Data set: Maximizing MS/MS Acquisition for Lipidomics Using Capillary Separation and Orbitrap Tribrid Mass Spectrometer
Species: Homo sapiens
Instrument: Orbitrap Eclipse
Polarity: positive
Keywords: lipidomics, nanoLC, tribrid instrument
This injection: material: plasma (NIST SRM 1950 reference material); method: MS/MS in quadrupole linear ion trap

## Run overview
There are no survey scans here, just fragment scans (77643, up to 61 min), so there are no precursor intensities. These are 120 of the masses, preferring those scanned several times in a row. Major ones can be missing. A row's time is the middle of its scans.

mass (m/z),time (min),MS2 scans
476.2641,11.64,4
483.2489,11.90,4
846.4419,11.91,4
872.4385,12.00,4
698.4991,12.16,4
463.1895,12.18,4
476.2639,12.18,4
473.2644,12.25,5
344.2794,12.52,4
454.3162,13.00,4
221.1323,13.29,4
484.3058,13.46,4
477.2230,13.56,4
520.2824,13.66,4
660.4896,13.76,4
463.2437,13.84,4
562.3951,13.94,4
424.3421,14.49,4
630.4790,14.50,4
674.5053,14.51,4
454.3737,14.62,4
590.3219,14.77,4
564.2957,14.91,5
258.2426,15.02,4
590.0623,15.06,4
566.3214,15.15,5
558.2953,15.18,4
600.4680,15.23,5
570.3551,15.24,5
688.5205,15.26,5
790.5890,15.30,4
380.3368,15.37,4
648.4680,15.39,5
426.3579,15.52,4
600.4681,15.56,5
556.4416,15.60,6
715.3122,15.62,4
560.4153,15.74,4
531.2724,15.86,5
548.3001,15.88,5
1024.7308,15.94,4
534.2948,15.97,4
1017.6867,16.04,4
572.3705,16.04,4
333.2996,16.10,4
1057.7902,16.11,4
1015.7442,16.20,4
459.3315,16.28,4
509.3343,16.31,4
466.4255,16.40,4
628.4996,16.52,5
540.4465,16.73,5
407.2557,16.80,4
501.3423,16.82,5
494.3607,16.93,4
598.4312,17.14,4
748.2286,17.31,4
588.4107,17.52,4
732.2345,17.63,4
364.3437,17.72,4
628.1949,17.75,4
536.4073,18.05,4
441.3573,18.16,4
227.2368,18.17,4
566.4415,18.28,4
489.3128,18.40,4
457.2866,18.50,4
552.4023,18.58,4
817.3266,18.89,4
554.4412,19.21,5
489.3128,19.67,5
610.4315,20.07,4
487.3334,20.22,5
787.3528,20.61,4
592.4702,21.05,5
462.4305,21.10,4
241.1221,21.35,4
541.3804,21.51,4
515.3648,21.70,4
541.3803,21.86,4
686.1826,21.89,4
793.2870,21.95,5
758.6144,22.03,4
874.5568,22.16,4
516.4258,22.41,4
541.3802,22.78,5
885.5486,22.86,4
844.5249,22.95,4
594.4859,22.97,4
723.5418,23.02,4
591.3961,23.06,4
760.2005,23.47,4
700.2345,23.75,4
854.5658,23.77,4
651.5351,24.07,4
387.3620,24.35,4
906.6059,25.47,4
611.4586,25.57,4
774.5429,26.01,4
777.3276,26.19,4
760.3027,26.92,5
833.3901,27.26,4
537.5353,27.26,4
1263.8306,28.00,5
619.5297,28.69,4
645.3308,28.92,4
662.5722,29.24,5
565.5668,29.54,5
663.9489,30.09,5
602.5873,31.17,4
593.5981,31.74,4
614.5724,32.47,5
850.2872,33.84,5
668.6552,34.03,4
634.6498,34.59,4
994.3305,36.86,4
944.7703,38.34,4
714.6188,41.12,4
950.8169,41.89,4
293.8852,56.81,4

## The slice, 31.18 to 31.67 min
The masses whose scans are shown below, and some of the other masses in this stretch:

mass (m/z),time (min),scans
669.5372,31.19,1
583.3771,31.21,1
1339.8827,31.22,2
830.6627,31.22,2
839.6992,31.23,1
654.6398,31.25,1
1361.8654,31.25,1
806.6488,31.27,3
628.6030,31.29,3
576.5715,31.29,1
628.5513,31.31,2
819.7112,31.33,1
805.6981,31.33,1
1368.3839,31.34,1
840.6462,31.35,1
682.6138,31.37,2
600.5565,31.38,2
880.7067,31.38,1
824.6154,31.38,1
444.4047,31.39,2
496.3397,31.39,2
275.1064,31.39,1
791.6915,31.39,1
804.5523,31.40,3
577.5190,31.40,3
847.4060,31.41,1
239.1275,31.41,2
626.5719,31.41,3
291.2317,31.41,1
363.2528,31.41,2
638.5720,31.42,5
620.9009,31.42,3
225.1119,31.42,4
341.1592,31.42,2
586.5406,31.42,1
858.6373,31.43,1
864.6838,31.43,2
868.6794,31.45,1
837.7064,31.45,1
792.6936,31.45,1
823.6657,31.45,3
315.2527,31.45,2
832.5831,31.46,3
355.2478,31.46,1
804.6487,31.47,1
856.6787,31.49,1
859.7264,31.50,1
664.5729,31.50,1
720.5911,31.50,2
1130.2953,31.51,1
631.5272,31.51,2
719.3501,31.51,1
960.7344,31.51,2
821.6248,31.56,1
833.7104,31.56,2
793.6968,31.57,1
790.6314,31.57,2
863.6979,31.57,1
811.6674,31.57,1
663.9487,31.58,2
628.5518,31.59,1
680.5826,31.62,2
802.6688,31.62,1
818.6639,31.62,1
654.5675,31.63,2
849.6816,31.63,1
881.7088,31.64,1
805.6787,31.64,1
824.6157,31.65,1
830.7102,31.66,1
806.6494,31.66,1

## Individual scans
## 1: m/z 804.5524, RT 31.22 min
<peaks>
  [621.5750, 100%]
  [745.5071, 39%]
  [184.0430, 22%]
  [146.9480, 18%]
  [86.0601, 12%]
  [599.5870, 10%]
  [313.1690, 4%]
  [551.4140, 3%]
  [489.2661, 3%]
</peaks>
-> Ion formula probably C46H79NO8P+. A better scan would help confirm this.

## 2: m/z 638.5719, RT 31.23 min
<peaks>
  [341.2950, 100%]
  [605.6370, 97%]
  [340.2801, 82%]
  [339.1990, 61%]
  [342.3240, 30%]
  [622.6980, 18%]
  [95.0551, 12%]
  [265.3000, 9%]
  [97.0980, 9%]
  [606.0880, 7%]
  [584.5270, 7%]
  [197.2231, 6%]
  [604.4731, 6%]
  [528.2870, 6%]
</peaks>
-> Composition C39H76NO5+; not identified further. A better scan would help confirm this. Some main peaks are unassigned, so the spectrum may be mixed.

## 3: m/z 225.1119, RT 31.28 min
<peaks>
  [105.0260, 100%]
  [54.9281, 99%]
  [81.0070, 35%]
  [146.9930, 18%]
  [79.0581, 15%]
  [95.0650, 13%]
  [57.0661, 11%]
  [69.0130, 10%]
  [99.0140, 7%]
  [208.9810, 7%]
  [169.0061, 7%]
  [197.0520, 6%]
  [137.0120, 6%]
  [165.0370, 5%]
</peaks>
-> Composition C12H17O4+; not identified further. A better scan would help confirm this.

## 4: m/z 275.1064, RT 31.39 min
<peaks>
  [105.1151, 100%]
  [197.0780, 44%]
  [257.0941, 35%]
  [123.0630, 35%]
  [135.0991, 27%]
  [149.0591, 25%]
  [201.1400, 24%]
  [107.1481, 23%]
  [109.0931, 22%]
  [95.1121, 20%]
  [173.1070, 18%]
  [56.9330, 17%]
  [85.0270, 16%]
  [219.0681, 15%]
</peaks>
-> Losses from the precursor: H2O to 257.0941.

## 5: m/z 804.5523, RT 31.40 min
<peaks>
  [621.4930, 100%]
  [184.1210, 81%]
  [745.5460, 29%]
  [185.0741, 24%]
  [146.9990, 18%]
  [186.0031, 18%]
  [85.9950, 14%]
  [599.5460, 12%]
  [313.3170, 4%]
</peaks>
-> Ion formula probably C44H80NNaO8P+.

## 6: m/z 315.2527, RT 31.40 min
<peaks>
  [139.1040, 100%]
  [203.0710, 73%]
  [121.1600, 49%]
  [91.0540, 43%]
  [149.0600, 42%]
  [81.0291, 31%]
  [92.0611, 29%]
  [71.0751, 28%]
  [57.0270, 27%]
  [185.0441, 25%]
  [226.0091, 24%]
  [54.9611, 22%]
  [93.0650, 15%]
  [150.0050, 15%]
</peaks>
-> Composition C18H35O4+; not identified further. A better scan would help confirm this. Some main peaks are unassigned, so the spectrum may be mixed.

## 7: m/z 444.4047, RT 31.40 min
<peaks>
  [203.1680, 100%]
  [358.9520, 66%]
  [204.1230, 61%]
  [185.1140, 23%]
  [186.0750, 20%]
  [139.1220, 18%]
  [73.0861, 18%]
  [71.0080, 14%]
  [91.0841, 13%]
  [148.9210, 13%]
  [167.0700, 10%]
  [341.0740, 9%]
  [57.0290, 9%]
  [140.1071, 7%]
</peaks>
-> Ion formula probably C26H54NO4+.

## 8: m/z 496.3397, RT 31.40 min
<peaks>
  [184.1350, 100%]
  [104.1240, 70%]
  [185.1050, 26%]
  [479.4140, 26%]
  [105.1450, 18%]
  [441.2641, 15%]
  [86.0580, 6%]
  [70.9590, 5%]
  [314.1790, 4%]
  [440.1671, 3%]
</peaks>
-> Ion formula probably C24H51NO7P+. A better scan would help confirm this. Some main peaks are unassigned, so the spectrum may be mixed.

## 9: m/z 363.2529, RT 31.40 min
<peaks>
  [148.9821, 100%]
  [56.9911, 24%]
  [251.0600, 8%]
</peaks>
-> Ion formula probably C22H35O4+. A better scan would help confirm this. Some main peaks are unassigned, so the spectrum may be mixed.

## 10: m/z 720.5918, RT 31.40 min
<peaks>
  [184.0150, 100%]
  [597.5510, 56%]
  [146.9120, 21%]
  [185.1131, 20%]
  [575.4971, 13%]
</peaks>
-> Ion formula probably C40H83NO7P+. A better scan would help confirm this.

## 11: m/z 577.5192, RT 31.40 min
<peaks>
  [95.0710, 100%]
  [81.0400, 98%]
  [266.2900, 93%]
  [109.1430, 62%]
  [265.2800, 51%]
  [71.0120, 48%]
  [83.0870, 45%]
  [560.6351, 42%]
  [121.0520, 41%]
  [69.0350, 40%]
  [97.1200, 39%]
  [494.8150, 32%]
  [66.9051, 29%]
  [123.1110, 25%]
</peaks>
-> No confident match or formula.

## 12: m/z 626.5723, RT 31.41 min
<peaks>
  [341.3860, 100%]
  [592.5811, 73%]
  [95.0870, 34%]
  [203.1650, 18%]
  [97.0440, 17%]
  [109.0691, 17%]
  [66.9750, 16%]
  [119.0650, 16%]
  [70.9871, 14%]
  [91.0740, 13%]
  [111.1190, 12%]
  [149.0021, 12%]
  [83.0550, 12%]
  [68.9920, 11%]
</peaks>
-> Ion formula probably C38H76NO5+. Some main peaks are unassigned, so the spectrum may be mixed.

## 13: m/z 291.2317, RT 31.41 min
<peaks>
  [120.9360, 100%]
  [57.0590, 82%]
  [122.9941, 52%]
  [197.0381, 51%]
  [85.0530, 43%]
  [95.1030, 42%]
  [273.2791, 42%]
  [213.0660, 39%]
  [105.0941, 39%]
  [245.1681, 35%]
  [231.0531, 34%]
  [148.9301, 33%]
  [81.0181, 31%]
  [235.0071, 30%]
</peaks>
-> Ion formula probably C19H31O2+. Some main peaks are unassigned, so the spectrum may be mixed.

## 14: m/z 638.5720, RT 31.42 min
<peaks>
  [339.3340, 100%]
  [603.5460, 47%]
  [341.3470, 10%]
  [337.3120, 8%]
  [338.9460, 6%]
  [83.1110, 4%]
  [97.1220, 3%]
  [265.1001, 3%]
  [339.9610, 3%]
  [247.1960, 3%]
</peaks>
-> Composition C39H76NO5+; not identified further. A better scan would help confirm this. Some main peaks are unassigned, so the spectrum may be mixed.

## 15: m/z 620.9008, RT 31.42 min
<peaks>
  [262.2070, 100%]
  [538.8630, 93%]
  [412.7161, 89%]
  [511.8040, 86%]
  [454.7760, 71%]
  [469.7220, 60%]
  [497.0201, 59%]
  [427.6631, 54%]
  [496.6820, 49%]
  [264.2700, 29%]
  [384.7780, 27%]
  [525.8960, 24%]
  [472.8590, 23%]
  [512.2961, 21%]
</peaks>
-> Likely inorganic or metal-containing ion. (p = 0.65)

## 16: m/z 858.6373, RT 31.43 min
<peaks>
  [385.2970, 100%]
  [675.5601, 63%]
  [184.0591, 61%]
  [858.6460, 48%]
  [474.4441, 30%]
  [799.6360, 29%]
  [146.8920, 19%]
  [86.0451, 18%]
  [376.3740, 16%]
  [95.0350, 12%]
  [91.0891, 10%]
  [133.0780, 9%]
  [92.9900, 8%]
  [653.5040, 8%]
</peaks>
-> Not annotated.

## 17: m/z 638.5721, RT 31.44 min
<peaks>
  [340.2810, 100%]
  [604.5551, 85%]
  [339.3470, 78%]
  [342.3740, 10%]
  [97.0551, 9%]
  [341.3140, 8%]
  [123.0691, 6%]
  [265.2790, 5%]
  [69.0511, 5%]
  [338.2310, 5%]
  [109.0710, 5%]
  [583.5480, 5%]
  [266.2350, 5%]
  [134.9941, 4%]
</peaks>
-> Ion formula probably C39H76NO5+. Some main peaks are unassigned, so the spectrum may be mixed.

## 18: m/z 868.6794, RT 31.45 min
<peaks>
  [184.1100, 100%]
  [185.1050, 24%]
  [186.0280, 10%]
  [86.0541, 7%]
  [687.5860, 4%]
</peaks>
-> Ion formula probably C50H95NO8P+. This ion alone may not settle the call. (p = 0.61).
Peak assignments: 184.1100 = C6H19NO3P+

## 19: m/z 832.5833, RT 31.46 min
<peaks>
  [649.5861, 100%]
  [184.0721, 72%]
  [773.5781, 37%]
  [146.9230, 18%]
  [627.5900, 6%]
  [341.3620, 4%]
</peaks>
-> Lipid: PC 40:7 (C48H82NO8P, [M+H]+).
Peak assignments: 184.0721 = C5H15NO4P+

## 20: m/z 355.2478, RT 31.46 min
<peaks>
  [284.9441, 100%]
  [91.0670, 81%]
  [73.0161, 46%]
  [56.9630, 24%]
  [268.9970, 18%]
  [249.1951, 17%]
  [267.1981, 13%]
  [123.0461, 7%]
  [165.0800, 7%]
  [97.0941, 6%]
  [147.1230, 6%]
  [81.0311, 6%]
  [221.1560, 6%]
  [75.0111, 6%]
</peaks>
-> Likely siloxane background ion. A better scan would help confirm this. (p = 0.93)

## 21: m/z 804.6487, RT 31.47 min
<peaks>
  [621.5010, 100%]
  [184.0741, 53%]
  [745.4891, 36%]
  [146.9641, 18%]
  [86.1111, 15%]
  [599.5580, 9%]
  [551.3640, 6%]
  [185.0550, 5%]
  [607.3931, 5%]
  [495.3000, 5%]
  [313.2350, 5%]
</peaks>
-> [M+H]+ of PC 37:0, C45H90NO8P (rule-based lipid annotation).
Peak assignments: 599.5580 = C37H75O5+

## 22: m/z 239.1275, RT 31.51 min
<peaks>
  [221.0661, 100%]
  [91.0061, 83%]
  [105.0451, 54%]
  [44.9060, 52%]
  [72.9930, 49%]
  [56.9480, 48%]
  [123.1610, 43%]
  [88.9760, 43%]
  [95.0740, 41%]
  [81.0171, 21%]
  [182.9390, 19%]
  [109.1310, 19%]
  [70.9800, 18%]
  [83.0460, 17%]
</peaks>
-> No annotation.

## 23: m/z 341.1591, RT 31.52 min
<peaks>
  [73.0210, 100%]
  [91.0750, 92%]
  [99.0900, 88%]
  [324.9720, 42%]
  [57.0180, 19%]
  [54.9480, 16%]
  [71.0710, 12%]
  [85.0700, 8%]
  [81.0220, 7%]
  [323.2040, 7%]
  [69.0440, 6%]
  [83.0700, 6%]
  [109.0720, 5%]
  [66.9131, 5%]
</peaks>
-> No annotation.

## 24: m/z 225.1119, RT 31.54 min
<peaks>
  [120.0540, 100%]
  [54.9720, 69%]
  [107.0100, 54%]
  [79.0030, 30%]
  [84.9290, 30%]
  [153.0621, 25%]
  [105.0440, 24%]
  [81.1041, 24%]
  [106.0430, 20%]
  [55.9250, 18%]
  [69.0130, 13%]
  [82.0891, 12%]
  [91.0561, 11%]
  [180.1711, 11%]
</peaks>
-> Composition C12H17O4+; not identified further. A better scan would help confirm this. Some main peaks are unassigned, so the spectrum may be mixed.

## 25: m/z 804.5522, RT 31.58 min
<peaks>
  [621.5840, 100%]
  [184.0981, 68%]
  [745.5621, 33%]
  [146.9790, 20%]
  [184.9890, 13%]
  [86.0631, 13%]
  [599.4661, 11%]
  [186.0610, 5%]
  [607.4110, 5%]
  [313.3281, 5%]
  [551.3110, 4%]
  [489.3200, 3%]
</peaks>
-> Ion formula probably C46H79NO8P+. A better scan would help confirm this.

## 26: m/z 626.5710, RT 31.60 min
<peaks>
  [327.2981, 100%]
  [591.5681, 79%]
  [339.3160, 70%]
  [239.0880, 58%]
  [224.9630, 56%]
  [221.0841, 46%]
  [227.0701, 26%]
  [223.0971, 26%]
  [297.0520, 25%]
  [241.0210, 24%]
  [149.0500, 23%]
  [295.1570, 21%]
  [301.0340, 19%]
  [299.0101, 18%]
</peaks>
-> Ion formula probably C38H76NO5+. A better scan would help confirm this.

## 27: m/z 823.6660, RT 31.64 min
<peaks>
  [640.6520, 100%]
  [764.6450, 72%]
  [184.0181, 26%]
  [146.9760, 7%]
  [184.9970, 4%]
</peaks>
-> C46H93N2NaO6P+; most likely C46H93N2O6P as [M+Na]+. No structure assigned. (p = 0.86) Class: Sphingolipids. A better scan would help confirm this.

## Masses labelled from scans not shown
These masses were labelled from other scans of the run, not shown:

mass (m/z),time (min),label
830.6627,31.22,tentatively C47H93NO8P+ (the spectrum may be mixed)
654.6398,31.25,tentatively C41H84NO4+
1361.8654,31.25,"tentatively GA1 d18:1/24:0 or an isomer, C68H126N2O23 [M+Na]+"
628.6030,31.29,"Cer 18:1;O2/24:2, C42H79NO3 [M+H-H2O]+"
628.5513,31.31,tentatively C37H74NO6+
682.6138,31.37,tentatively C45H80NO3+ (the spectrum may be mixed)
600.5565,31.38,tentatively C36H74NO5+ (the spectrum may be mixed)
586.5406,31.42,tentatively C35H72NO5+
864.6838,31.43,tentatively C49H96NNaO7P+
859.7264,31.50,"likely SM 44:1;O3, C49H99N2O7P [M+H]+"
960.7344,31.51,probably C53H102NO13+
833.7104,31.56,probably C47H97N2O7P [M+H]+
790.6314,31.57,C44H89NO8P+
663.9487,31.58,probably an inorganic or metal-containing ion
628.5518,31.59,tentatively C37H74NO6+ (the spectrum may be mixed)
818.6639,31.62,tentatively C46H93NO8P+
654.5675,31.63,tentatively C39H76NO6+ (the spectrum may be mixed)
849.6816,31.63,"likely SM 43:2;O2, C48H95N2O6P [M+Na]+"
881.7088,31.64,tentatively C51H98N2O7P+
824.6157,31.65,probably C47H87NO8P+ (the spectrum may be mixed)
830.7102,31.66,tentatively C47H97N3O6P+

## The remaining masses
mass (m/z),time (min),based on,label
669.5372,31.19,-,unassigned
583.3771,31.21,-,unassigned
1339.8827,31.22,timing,probably [M+H]+ of the molecule that gives 1361.8654 (tentatively GA1 d18:1/24:0 or an isomer)
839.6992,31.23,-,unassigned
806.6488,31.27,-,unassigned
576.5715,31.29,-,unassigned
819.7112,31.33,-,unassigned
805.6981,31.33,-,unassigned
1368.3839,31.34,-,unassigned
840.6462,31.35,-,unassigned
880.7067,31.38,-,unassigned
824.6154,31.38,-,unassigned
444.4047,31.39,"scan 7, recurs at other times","tentatively C26H54NO4+ (perhaps background, or a peak's tail)"
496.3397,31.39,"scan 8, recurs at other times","tentatively C24H51NO7P+ (the spectrum may be mixed) (perhaps background, or a peak's tail)"
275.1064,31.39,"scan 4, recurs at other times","unassigned (perhaps background, or a peak's tail)"
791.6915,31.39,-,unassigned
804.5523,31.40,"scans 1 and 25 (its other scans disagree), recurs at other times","tentatively C46H79NO8P+ (perhaps background, or a peak's tail)"
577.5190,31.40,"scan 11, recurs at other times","unassigned (perhaps background, or a peak's tail)"
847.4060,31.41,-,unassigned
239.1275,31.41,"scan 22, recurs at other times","unassigned (perhaps background, or a peak's tail)"
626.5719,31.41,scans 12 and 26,tentatively C38H76NO5+ (the spectrum may be mixed)
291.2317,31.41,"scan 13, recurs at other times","tentatively C19H31O2+ (the spectrum may be mixed) (perhaps background, or a peak's tail)"
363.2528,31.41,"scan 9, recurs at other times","tentatively C22H35O4+ (the spectrum may be mixed) (perhaps background, or a peak's tail)"
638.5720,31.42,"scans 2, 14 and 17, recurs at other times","probably C39H76NO5+ (the spectrum may be mixed) (perhaps background, or a peak's tail)"
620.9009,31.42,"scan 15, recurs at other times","probably an inorganic or metal-containing ion (perhaps background, or a peak's tail)"
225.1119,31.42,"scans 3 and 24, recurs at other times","probably C12H17O4+ (perhaps background, or a peak's tail)"
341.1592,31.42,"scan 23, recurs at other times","unassigned (perhaps background, or a peak's tail)"
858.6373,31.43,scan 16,unassigned
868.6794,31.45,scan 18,tentatively C50H95NO8P+
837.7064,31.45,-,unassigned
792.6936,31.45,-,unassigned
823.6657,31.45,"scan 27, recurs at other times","probably C46H93N2O6P [M+Na]+ (perhaps background, or a peak's tail)"
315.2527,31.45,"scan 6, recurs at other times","probably C18H35O4+ (the spectrum may be mixed) (perhaps background, or a peak's tail)"
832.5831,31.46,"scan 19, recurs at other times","PC 40:7, C48H82NO8P [M+H]+ (perhaps background, or a peak's tail)"
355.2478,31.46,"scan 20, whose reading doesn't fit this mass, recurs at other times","unassigned (perhaps background, or a peak's tail)"
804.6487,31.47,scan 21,"PC 37:0, C45H90NO8P [M+H]+"
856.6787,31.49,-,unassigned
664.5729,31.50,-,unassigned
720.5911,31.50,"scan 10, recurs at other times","tentatively C40H83NO7P+ (perhaps background, or a peak's tail)"
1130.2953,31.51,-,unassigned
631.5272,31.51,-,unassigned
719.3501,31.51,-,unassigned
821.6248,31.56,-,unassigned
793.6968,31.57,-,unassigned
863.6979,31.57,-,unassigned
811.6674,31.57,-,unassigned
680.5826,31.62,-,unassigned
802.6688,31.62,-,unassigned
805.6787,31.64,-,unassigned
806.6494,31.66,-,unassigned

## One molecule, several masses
- At 31.25 min, 2 masses probably come from one molecule, tentatively GA1 d18:1/24:0 or an isomer (C68H126N2O23): 1361.8654 [M+Na]+ and 1339.8827 [M+H]+.